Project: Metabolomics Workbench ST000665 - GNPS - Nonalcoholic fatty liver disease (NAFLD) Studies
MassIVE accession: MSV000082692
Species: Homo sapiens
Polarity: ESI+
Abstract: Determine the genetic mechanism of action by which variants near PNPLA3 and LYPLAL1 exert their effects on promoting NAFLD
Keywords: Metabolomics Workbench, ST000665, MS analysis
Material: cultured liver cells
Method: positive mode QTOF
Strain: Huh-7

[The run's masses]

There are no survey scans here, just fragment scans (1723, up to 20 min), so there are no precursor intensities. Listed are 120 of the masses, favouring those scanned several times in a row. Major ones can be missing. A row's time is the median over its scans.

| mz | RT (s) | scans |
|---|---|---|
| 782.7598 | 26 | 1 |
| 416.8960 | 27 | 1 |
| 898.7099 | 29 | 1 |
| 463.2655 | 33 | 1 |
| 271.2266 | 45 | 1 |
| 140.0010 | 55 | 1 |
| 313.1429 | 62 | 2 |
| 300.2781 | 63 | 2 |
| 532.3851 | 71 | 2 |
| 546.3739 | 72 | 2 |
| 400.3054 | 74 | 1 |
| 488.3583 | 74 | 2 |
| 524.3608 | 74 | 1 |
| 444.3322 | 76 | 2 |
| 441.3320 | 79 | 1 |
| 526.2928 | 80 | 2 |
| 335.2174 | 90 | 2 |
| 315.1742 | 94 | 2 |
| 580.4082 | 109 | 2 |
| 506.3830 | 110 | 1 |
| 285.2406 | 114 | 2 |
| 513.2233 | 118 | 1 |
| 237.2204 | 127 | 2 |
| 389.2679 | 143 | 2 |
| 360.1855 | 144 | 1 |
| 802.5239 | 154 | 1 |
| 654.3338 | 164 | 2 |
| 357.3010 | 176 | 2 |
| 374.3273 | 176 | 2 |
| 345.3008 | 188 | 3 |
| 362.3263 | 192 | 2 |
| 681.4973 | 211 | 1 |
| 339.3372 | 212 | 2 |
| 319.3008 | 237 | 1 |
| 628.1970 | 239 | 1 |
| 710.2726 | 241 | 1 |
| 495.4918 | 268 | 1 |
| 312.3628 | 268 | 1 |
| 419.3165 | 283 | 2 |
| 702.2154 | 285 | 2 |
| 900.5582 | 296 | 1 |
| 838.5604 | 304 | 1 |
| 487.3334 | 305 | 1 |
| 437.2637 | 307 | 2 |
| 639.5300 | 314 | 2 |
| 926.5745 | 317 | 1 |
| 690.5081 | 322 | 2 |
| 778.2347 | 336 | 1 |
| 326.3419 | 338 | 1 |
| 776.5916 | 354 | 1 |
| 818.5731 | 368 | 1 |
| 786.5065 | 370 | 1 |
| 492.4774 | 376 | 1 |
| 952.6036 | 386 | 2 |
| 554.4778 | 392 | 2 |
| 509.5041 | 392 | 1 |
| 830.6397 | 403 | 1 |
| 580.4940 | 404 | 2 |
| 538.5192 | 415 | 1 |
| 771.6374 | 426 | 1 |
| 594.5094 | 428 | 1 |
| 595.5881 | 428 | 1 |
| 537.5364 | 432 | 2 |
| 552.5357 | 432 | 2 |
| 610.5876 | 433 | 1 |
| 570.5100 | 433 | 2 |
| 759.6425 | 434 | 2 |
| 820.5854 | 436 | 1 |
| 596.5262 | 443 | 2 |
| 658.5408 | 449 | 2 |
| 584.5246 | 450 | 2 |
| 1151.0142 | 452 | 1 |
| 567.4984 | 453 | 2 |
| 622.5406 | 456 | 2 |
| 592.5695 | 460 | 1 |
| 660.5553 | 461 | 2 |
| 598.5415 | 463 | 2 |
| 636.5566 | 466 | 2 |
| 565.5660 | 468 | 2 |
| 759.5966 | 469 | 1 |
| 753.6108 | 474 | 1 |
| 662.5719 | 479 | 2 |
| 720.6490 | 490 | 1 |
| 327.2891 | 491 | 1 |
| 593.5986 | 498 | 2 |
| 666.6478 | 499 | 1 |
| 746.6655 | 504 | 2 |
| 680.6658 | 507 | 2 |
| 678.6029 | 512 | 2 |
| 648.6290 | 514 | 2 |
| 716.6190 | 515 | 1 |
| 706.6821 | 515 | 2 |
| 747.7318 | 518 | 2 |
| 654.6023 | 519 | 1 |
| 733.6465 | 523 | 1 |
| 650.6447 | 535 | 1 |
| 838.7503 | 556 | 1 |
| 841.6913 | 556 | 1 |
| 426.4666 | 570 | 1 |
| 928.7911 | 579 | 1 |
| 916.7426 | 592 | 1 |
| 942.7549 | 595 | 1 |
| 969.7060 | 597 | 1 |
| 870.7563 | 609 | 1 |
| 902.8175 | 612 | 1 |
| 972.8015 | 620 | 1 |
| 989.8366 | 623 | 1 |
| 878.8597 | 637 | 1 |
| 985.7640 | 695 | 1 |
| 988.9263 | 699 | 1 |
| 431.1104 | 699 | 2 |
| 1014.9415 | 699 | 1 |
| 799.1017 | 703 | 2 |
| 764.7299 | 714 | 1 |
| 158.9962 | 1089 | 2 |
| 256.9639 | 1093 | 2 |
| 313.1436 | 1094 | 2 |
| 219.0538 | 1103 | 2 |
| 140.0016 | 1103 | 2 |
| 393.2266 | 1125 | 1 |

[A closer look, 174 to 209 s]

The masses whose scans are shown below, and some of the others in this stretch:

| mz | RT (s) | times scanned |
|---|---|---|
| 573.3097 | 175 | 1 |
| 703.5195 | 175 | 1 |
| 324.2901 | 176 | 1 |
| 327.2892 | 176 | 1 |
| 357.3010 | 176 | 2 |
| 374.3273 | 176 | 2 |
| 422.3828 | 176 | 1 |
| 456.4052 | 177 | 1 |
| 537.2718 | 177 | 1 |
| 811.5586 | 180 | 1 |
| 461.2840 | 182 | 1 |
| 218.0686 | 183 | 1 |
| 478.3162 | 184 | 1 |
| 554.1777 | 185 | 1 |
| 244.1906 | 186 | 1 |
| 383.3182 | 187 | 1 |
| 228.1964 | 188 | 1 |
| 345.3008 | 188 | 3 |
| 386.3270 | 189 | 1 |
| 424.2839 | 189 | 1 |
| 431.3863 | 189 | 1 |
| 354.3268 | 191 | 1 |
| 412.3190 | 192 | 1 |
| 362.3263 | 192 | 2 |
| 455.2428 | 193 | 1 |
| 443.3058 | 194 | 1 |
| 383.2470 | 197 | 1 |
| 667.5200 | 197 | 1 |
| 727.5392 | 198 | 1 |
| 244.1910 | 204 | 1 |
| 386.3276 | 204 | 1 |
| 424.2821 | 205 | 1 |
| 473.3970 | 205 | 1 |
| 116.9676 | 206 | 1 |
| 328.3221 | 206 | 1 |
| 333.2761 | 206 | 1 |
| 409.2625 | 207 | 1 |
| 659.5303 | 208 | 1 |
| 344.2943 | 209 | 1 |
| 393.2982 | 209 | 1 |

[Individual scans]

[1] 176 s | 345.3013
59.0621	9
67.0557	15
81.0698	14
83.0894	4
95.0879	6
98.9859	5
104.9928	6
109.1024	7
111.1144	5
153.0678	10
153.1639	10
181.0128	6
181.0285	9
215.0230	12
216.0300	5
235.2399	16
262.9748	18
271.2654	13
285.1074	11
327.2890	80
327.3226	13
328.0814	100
Best ion formula, uncertain: C20H41O4+.

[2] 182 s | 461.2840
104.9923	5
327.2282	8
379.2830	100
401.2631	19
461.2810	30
Precursor loses C2H4O2 to 401.2631. Tentative formulas, best first: C22H41N2O8+, score 0.09. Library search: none.

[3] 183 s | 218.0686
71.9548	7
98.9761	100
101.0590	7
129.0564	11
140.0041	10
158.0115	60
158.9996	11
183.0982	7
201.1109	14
Likely calcium adduct ion: CaC5H17NO4Na+.

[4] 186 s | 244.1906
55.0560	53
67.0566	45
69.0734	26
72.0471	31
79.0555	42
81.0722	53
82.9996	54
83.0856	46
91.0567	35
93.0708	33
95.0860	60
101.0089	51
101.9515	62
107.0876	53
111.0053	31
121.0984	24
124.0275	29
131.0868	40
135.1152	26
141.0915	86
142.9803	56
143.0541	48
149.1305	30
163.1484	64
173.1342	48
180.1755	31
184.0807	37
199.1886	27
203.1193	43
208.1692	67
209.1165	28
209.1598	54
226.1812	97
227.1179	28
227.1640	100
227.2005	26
Precursor loses NH3 to 227.1640, H2O to 226.1812, 2 H2O to 208.1692, CH2O2 + H2O to 180.1755. Tentative formulas, best first: C13H26NO3+, score 0.90. The first would be C13H25NO3 as [M+H]+. If C13H26NO3+: assigned product ions: 227.1640 C13H23O3+, 226.1812 C13H24NO2+, 208.1692 C13H22NO+, 180.1755 C12H22N+, 163.1484 C12H19+, 141.0915 C8H13O2+, 131.0868 C10H11+, 95.0860 C7H11+, 93.0708 C7H9+, 83.0856 C6H11+, 79.0555 C6H7+. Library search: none.

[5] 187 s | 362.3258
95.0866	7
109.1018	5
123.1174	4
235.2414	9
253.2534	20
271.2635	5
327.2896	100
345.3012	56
Probably MG 17:0, C20H40O4, as [M+NH4]+.
Assigned peaks: 345.3012 = C20H41O4+ (NH3 lost); 327.2896 = C20H39O3+ (H2O + NH3 lost); 271.2635 = C17H35O2+ (C3H9NO2 lost); 253.2534 = C17H33O+; 235.2414 = C17H31+; 123.1174 = C9H15+; 109.1018 = C8H13+; 95.0866 = C7H11+

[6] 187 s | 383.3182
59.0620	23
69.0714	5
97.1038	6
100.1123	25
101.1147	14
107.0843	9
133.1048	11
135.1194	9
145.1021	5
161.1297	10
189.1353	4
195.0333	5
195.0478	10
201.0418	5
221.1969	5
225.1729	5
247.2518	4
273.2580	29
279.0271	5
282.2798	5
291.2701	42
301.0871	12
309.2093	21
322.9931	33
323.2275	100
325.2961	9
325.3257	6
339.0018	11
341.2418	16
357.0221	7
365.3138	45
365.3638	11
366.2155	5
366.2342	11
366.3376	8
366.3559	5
Best ion formula, uncertain: C23H43O4+. This scan alone may not settle the call.

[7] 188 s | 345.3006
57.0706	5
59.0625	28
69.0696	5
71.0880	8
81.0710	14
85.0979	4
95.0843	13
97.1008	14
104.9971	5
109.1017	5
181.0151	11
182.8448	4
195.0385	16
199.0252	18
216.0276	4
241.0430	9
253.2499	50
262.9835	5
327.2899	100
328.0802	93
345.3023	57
Comes out with scan 5, and the two masses fit one molecule, C20H40O4, as [M+NH4]+ there and [M+H]+ here. The ion is then C20H41O4+.

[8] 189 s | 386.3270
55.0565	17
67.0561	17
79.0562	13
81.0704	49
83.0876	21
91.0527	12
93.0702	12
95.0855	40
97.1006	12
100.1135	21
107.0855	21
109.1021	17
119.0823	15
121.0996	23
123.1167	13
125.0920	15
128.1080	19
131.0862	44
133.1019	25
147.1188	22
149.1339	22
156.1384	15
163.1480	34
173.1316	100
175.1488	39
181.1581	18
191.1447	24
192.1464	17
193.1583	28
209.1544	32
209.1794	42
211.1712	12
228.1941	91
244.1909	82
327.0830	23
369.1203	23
By mass alone: 163.1480 C12H19+, 133.1019 C10H13+, 131.0862 C10H11+, 128.1080 C7H14NO+, 123.1167 C9H15+, 109.1021 C8H13+, 107.0855 C8H11+, 97.1006 C7H13+, 95.0855 C7H11+, 93.0702 C7H9+, 81.0704 C6H9+. No confident formula. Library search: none.

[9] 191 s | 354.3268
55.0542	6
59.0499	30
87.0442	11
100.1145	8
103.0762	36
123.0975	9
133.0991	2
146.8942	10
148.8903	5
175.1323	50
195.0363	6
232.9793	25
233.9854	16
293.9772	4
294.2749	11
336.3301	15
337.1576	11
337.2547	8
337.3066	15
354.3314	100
By mass alone: 103.0762 C5H11O2+, 87.0442 C4H7O2+, 59.0499 C3H7O+, 55.0542 C4H7+. No confident formula. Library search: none.

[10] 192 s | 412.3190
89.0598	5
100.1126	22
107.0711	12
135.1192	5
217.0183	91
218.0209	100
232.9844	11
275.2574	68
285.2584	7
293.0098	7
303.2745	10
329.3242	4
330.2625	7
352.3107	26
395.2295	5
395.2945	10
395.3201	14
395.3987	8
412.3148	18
Precursor loses NH3 to 395.2945. By mass alone: 107.0711 C4H11O3+, 100.1126 C6H14N+, 89.0598 C4H9O2+. No confident formula. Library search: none.

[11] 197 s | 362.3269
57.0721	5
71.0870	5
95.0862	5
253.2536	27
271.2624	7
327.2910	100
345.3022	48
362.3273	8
Probably MG 17:0, C20H40O4, as [M+NH4]+.
Assigned peaks: 362.3273 = C20H44NO4+ precursor; 345.3022 = C20H41O4+ (NH3 lost); 327.2910 = C20H39O3+ (H2O + NH3 lost); 271.2624 = C17H35O2+ (C3H9NO2 lost); 253.2536 = C17H33O+; 95.0862 = C7H11+

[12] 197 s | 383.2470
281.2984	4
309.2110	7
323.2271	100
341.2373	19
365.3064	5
Precursor loses C2H2O to 341.2373, C2H4O2 to 323.2271. No confident formula. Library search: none.

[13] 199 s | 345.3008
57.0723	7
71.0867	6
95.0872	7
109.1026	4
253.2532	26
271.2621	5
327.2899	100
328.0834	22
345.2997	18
Comes out with scan 5, and the two masses fit one molecule, C20H40O4, as [M+NH4]+ there and [M+H]+ here. Tentatively the lipid MG 17:0 (C20H40O4, [M+H]+).
Assigned peaks: 345.2997 = C20H41O4+ precursor; 327.2899 = C20H39O3+ (H2O lost); 271.2621 = C17H35O2+ (C3H6O2 lost); 253.2532 = C17H33O+ (C3H8O3 lost); 71.0867 = C5H11+

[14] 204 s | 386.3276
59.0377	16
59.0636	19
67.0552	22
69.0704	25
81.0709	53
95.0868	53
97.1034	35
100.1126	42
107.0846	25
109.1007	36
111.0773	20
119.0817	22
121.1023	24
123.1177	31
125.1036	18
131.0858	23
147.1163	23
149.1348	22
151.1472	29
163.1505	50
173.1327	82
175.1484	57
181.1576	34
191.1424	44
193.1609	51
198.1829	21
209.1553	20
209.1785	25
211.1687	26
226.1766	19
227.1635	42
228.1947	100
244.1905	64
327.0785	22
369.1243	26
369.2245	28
By mass alone: 173.1327 C13H17+, 131.0858 C10H11+, 123.1177 C9H15+, 121.1023 C9H13+, 119.0817 C4H11N2O2+, 109.1007 C8H13+, 100.1126 C6H14N+, 95.0868 C7H11+, 81.0709 C6H9+, 69.0704 C5H9+, 67.0552 C5H7+. No confident formula. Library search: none.

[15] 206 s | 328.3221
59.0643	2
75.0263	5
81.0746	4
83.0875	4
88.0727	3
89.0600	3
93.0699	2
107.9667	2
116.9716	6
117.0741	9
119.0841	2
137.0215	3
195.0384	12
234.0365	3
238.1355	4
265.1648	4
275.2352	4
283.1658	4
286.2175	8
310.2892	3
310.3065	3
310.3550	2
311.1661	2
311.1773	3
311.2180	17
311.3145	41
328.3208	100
Best ion formula, uncertain: C20H42NO2+.

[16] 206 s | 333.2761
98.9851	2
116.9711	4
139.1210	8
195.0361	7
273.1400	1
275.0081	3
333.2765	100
Best ion formula, uncertain: C20H38NaO2+. Another ion of the same compound would help confirm this.

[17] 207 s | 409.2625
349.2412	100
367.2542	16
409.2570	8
Precursor loses C2H2O to 367.2542, C2H4O2 to 349.2412. No confident formula. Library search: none.

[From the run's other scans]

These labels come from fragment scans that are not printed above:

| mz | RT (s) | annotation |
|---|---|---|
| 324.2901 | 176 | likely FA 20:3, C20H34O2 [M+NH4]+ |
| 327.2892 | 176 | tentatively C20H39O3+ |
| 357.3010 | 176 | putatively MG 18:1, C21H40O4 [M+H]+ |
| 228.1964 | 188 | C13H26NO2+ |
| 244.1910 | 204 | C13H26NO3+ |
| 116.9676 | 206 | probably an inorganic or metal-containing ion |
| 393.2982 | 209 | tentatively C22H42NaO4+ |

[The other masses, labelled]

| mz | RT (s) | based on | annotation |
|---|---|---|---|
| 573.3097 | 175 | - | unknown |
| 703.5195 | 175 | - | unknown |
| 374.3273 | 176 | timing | probably [M+NH4]+ of the molecule that gives 357.3010 (putatively MG 18:1) |
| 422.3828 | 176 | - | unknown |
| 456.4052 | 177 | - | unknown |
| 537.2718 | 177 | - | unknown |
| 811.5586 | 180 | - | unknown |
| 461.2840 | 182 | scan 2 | unknown |
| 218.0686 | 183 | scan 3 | probably a calcium adduct ion |
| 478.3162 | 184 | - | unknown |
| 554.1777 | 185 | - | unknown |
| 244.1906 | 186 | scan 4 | unknown |
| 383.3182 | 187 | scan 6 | tentatively C23H43O4+ |
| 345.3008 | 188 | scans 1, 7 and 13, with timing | probably [M+H]+ of the molecule that gives 362.3263 (likely MG 17:0) |
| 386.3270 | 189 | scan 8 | unknown |
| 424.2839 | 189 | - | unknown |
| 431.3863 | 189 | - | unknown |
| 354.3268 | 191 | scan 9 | unknown |
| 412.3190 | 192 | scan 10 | unknown |
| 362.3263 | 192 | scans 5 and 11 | likely MG 17:0, C20H40O4 [M+NH4]+ |
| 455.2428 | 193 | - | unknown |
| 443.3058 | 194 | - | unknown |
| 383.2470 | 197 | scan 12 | unknown |
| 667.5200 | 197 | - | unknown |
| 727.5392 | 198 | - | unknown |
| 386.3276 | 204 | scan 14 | unknown |
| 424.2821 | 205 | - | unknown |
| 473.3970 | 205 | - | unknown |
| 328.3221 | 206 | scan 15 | tentatively C20H42NO2+ |
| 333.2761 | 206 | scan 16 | tentatively C20H38NaO2+ |
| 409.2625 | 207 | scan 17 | unknown |
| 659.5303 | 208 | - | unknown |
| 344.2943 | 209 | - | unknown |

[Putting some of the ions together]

- At 176 s, 2 masses probably come from one molecule, putatively MG 18:1 (C21H40O4): 357.3010 [M+H]+ and 374.3273 [M+NH4]+.
- At 192 s, 2 masses probably come from one molecule, likely MG 17:0 (C20H40O4): 362.3263 [M+NH4]+ and 345.3008 [M+H]+.